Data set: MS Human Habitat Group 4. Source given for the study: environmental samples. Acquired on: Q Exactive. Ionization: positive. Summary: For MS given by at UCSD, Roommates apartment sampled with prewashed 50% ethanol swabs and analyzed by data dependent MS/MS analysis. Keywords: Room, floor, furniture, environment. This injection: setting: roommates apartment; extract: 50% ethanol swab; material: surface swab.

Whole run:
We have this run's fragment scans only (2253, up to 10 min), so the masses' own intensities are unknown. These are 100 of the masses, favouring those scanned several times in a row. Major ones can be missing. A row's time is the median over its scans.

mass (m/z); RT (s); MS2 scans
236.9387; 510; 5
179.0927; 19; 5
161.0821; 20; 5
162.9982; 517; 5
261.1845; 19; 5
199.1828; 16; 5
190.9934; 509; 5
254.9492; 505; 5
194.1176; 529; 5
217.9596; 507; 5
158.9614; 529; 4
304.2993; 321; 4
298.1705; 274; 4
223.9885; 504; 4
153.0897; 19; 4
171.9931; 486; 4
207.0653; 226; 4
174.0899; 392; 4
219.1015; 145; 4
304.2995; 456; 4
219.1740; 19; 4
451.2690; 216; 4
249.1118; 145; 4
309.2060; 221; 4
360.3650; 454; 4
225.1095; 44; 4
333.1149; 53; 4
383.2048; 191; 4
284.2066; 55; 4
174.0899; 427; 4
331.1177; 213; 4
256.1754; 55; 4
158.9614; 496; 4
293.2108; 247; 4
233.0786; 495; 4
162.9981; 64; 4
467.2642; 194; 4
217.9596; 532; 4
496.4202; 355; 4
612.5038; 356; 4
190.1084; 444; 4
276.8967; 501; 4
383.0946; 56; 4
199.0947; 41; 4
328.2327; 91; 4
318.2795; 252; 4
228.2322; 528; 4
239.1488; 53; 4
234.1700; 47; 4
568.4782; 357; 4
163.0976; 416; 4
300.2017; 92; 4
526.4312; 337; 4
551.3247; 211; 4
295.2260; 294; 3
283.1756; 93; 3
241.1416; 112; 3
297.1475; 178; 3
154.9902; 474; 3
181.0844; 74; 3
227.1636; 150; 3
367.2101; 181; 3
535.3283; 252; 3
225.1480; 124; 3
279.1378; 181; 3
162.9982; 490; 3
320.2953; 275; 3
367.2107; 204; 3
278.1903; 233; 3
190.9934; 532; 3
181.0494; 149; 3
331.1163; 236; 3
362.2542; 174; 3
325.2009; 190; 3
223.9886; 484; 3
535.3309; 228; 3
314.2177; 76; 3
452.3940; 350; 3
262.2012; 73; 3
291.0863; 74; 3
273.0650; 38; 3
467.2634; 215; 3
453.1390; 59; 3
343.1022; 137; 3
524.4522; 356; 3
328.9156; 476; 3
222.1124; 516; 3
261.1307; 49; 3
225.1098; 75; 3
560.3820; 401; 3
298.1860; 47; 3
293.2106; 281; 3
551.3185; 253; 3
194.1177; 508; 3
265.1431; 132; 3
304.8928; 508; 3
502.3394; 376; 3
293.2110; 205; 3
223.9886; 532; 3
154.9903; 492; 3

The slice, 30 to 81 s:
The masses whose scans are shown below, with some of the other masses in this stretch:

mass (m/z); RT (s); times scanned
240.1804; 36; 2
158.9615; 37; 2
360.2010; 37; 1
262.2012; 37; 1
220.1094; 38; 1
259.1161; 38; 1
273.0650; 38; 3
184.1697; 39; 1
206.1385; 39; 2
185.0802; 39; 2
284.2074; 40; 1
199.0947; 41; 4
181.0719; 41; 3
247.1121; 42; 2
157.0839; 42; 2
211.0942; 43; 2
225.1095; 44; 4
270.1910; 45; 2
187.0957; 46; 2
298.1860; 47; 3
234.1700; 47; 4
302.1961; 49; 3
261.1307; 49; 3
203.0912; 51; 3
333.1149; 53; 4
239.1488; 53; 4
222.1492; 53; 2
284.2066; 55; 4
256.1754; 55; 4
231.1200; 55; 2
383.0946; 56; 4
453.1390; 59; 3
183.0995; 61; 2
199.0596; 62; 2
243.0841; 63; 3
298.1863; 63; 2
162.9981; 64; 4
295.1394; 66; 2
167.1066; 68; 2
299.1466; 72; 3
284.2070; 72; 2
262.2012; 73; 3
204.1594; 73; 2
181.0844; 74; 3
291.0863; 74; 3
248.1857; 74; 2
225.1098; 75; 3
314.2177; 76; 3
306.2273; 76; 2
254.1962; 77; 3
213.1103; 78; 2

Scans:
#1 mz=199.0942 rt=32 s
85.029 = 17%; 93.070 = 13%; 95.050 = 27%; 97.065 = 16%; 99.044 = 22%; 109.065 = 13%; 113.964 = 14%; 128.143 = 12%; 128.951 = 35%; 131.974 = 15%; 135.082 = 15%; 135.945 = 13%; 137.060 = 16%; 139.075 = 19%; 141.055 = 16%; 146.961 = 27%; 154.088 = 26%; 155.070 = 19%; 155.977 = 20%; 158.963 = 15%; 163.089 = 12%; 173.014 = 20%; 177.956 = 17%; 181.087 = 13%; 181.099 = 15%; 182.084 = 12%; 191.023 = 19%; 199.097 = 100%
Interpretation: Composition C10H15O4+; not identified further.

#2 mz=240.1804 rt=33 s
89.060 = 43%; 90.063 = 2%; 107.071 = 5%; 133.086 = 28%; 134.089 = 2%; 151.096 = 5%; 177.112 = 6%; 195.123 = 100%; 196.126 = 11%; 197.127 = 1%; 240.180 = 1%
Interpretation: [M+NH4]+ of C10H22O5, probably 3,6,9,12-Tetraoxatetradecan-1-ol, CCOCCOCCOCCOCCO. Estimated probability 0.73.
Chance of each structure for C10H22O5 [M+NH4]+: 73% 3,6,9,12-Tetraoxatetradecan-1-ol, CCOCCOCCOCCOCCO | 27% none of these
Fragment ions: 89.060 C4H9O2+ | 107.071 C4H11O3+ (*OCCOCCO) | 151.096 C6H15O4+ (*OCCOCCOCCO) | 177.112 C8H17O4+ | 195.123 C8H19O5+ | 240.180 precursor

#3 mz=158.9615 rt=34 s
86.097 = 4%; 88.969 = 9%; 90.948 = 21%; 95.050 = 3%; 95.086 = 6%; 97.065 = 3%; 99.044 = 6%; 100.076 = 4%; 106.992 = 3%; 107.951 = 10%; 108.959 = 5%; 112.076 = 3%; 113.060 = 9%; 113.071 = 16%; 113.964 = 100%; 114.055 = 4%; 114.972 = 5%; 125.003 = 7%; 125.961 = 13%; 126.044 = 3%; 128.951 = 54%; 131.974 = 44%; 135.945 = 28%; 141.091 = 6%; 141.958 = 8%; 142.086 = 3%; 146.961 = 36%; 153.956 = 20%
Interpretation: Likely salt cluster ion. Estimated probability 0.80.

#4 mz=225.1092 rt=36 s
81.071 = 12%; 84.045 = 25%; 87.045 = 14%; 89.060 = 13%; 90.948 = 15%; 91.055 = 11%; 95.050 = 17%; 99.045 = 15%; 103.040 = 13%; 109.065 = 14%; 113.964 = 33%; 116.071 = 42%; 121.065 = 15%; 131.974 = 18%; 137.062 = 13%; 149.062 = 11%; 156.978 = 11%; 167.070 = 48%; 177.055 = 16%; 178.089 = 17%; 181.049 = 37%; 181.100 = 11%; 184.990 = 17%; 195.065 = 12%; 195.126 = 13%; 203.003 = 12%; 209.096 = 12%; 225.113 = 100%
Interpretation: Fragments with one fitting formula: 116.071 C5H10NO2+, 89.060 C4H9O2+. Commonly read as 89.060 (polyethylene glycol unit), though other structures fit. No formula scored well. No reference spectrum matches.

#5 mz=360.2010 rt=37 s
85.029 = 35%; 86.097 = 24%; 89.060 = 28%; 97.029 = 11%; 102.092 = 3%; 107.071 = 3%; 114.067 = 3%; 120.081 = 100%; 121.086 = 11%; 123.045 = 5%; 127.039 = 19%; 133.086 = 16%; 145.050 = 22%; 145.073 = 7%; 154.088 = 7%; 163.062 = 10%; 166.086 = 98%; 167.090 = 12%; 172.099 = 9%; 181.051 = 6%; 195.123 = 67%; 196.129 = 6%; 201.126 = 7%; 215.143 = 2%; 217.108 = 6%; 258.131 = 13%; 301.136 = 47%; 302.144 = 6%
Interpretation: Formula candidates: C17H30NO7+ 0.60. Under C17H30NO7+: assigned product ions: 217.108 C10H17O5+, 195.123 C8H19O5+, 166.086 C9H12NO2+, 145.050 C6H9O4+, 127.039 C6H7O3+, 123.045 C7H7O2+, 97.029 C5H5O2+, 89.060 C4H9O2+, 85.029 C4H5O2+. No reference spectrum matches.

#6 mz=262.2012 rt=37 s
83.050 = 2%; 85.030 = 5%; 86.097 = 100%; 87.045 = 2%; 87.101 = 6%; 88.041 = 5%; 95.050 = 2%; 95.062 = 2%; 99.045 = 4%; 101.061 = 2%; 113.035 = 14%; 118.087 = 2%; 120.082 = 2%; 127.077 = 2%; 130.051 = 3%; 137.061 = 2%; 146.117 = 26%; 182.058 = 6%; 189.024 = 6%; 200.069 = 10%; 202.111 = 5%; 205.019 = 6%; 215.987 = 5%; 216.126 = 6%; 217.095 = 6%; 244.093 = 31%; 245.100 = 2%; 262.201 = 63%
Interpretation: Ion C13H28NO4+, likely [M+H]+ of C13H27NO4; structure open. Estimated probability 0.72.
Fragment ions: 86.097 C5H12N+ | 146.117 C7H16NO2+ | 262.201 precursor

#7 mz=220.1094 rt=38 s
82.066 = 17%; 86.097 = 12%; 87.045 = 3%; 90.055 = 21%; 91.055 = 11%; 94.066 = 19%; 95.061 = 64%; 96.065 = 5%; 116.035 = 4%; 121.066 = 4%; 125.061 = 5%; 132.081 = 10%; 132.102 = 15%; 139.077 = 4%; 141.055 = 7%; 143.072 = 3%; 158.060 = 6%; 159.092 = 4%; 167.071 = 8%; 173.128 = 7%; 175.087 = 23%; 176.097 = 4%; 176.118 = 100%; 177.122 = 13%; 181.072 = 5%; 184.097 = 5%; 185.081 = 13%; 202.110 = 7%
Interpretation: Fragments with one fitting formula: 141.055 C7H9O3+, 132.102 C6H14NO2+, 132.081 C9H10N+, 95.061 C5H7N2+, 94.066 C6H8N+, 91.055 C7H7+, 90.055 C3H8NO2+, 86.097 C5H12N+, 82.066 C5H8N+. No formula scored well. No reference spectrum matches.

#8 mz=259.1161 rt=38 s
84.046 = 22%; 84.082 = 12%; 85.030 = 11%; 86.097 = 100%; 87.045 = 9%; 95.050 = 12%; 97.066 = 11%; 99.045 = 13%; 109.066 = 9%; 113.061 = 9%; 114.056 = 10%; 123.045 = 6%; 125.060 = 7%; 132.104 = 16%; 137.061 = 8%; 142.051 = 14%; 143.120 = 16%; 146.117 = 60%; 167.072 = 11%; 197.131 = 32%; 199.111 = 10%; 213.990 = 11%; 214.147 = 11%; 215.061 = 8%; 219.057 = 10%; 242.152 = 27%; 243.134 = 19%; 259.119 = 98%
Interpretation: Fragments with one fitting formula: 86.097 C5H12N+. Commonly read as 86.097 (leucine or isoleucine immonium), though other structures fit. No formula scored well. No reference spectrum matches.

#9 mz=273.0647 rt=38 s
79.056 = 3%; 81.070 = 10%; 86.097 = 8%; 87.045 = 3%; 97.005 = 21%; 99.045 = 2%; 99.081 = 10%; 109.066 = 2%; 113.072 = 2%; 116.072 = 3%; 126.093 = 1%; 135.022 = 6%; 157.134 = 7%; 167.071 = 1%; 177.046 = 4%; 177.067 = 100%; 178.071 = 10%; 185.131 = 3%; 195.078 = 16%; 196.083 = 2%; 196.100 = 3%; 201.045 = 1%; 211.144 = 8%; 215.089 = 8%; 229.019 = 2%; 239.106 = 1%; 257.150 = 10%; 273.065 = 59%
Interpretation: Fragments with one fitting formula: 99.081 C6H11O+, 86.097 C5H12N+, 81.070 C6H9+. No formula scored well. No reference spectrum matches.

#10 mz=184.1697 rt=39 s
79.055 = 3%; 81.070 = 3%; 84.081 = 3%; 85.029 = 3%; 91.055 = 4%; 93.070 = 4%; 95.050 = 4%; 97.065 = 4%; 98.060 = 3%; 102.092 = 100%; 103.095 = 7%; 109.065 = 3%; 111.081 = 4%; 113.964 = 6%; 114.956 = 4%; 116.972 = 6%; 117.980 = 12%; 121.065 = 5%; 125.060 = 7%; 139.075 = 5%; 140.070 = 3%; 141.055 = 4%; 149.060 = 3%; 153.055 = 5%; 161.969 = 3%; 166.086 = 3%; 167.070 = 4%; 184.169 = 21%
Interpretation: Ion C11H22NO+, likely [M+H]+ of C11H21NO; structure open. Estimated probability 0.75.
Fragment ions: 102.092 C5H12NO+ | 184.169 precursor

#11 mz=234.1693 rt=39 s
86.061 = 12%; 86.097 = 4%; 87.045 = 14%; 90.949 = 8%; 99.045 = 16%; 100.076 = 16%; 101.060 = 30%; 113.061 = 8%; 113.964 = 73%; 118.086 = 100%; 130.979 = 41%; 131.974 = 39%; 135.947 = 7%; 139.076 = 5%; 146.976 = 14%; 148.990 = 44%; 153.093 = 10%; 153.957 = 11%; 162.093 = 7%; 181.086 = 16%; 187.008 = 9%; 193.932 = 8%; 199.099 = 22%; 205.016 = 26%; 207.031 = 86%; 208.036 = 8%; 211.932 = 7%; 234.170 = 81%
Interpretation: Ion formula probably C11H24NO4+. This scan alone may not settle the call. Much of the strong signal is not assigned to this ion.

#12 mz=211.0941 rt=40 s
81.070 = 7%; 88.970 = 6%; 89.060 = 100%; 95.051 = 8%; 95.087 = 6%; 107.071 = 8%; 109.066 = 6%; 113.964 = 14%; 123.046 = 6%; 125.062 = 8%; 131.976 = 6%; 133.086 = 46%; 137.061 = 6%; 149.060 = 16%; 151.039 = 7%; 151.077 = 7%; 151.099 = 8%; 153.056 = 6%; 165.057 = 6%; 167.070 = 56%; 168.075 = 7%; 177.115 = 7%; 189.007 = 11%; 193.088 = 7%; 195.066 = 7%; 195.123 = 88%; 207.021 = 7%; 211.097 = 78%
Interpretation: Fragments with one fitting formula: 107.071 C4H11O3+, 89.060 C4H9O2+, 81.070 C6H9+. Commonly read as 89.060 (polyethylene glycol unit), though other structures fit. No formula scored well. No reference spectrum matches.

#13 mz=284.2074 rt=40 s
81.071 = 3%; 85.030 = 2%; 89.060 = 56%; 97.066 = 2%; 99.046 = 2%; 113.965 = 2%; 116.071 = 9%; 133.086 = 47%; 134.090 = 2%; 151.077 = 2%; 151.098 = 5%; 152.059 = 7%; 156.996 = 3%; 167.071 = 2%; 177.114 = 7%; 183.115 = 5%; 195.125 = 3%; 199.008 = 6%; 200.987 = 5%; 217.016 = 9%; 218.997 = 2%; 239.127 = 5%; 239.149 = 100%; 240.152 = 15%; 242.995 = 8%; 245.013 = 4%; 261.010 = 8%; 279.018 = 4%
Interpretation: Ion formula probably C12H30NO6+. This scan alone may not settle the call. Estimated probability 0.73.
Fragment ions: 89.060 C4H9O2+ | 239.149 C10H23O6+

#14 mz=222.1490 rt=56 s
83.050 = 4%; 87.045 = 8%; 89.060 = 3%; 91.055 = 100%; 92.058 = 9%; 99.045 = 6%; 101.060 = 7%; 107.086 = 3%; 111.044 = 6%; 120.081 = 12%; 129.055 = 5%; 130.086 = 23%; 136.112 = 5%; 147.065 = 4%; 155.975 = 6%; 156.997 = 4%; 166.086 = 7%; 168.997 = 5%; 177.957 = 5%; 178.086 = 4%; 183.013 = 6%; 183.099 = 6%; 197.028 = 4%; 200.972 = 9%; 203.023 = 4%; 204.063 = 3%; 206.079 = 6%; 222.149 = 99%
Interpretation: Ion formula probably C13H20NO2+. Estimated probability 0.82.
Fragment ions: 87.045 C4H7O2+ | 91.055 C7H7+ | 99.045 C5H7O2+ | 101.060 C5H9O2+ | 111.044 C6H7O2+ | 120.081 C8H10N+ | 130.086 C6H12NO2+ | 136.112 C9H14N+ | 166.086 C9H12NO2+ | 178.086 C10H12NO2+ | 222.149 precursor

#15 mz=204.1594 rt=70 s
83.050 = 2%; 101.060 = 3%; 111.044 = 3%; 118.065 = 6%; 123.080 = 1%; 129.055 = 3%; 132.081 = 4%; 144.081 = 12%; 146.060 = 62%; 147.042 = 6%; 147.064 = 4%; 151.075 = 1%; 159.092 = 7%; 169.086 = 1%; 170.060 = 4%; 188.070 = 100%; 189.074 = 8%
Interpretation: Ion formula probably C10H22NO3+. This spectrum alone may not be enough to confirm it. Much of the strong signal is not assigned to this ion.

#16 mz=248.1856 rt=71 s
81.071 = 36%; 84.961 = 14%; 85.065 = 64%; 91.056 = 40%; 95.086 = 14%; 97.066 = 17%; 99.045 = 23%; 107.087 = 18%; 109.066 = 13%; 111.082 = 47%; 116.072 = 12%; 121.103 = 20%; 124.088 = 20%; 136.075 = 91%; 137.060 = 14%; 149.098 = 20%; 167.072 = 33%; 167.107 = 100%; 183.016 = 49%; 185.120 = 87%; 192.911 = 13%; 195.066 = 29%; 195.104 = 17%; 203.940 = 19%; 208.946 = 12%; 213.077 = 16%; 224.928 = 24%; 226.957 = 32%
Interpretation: Ion formula probably C12H26NO4+.

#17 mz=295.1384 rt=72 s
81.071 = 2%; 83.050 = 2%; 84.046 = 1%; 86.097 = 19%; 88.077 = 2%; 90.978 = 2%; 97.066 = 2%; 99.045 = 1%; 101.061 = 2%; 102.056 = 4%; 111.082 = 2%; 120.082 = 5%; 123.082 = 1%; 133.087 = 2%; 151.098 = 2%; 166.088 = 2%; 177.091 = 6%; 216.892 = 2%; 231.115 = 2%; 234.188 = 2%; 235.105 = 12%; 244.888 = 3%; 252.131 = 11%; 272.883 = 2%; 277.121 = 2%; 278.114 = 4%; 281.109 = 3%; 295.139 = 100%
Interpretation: Fragments with one fitting formula: 151.098 C7H11N4+, 86.097 C5H12N+. Commonly read as 86.097 (leucine or isoleucine immonium), though other structures fit. No formula scored well. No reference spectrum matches.

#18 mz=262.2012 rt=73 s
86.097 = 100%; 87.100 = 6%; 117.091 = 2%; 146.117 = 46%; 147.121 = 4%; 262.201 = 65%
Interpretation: Ion C13H28NO4+, likely [M+H]+ of C13H27NO4; structure open. Estimated probability 0.80.
Fragment ions: 86.097 C5H12N+ | 146.117 C7H16NO2+ | 262.201 precursor

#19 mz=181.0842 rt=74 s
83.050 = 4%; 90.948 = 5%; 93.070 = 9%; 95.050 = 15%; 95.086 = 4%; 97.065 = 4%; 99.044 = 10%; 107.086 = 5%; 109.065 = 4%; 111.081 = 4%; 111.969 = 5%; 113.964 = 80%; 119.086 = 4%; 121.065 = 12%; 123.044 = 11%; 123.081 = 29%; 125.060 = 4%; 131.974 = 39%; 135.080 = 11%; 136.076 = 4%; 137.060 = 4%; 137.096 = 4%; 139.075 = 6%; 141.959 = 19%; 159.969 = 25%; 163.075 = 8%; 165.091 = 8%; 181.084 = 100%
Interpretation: Fragments with one fitting formula: 135.080 C9H11O+, 125.060 C7H9O2+, 123.081 C8H11O+, 123.044 C7H7O2+, 121.065 C8H9O+, 109.065 C7H9O+, 107.086 C8H11+, 99.044 C5H7O2+, 97.065 C6H9O+, 95.086 C7H11+. No formula scored well. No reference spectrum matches.

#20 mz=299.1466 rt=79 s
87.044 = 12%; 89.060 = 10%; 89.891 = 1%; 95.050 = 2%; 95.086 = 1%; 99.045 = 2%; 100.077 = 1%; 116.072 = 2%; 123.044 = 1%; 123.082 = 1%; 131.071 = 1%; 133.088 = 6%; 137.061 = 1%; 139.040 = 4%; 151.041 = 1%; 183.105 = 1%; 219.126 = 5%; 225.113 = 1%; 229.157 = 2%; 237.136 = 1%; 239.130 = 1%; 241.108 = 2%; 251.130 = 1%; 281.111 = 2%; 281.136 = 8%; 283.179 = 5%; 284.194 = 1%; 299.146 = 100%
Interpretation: Precursor loses H2O to 281.136. Fragments with one fitting formula: 131.071 C6H11O3+, 95.086 C7H11+, 89.060 C4H9O2+, 87.044 C4H7O2+. Commonly read as 89.060 (polyethylene glycol unit), though other structures fit. No formula scored well. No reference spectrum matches.

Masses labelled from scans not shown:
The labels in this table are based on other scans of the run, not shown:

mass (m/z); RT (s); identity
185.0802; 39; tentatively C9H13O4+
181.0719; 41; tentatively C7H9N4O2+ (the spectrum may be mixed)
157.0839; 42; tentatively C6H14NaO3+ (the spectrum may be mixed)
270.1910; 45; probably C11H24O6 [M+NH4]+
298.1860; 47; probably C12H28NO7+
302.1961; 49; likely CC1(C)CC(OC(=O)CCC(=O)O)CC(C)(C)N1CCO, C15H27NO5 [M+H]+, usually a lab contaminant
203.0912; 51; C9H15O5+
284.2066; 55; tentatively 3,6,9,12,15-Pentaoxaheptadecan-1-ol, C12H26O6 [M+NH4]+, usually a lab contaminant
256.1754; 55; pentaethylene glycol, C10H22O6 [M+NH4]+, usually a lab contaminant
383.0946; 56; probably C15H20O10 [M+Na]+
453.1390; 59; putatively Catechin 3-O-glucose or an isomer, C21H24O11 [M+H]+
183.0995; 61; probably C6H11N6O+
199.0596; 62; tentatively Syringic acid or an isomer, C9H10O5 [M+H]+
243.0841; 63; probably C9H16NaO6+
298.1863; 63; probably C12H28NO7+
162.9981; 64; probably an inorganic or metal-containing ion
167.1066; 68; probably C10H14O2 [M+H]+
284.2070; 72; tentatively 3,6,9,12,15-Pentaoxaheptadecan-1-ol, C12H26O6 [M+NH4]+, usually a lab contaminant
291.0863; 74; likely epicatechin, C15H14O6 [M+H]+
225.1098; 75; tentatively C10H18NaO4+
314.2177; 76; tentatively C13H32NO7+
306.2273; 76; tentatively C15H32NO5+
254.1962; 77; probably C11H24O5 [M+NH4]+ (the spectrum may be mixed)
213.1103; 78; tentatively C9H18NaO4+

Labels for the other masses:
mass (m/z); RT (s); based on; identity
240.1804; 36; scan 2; likely 3,6,9,12-Tetraoxatetradecan-1-ol, C10H22O5 [M+NH4]+, usually a lab contaminant
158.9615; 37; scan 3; probably a salt cluster ion
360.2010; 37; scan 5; unknown
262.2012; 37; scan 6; probably C13H27NO4 [M+H]+
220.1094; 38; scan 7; unknown
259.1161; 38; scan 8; unknown
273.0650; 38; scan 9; unknown
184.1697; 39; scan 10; probably C11H21NO [M+H]+
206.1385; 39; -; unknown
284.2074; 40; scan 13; tentatively C12H30NO6+
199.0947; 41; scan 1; probably C10H15O4+
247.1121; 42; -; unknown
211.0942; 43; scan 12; unknown
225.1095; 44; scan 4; unknown
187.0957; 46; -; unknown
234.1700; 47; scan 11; tentatively C11H24NO4+ (the spectrum may be mixed)
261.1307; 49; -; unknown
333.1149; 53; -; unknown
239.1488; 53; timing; probably [M+H]+ of the molecule that gives 256.1754 (pentaethylene glycol), usually a lab contaminant
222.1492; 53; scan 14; tentatively C13H20NO2+
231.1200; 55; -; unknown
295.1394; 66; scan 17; unknown
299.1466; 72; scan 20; unknown
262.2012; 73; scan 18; probably C13H27NO4 [M+H]+
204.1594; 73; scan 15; tentatively C10H22NO3+ (the spectrum may be mixed)
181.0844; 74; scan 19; unknown
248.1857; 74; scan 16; tentatively C12H26NO4+

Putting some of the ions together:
- At 55 s, 2 masses probably come from one molecule, pentaethylene glycol (C10H22O6), usually a lab contaminant: 256.1754 [M+NH4]+ and 239.1488 [M+H]+.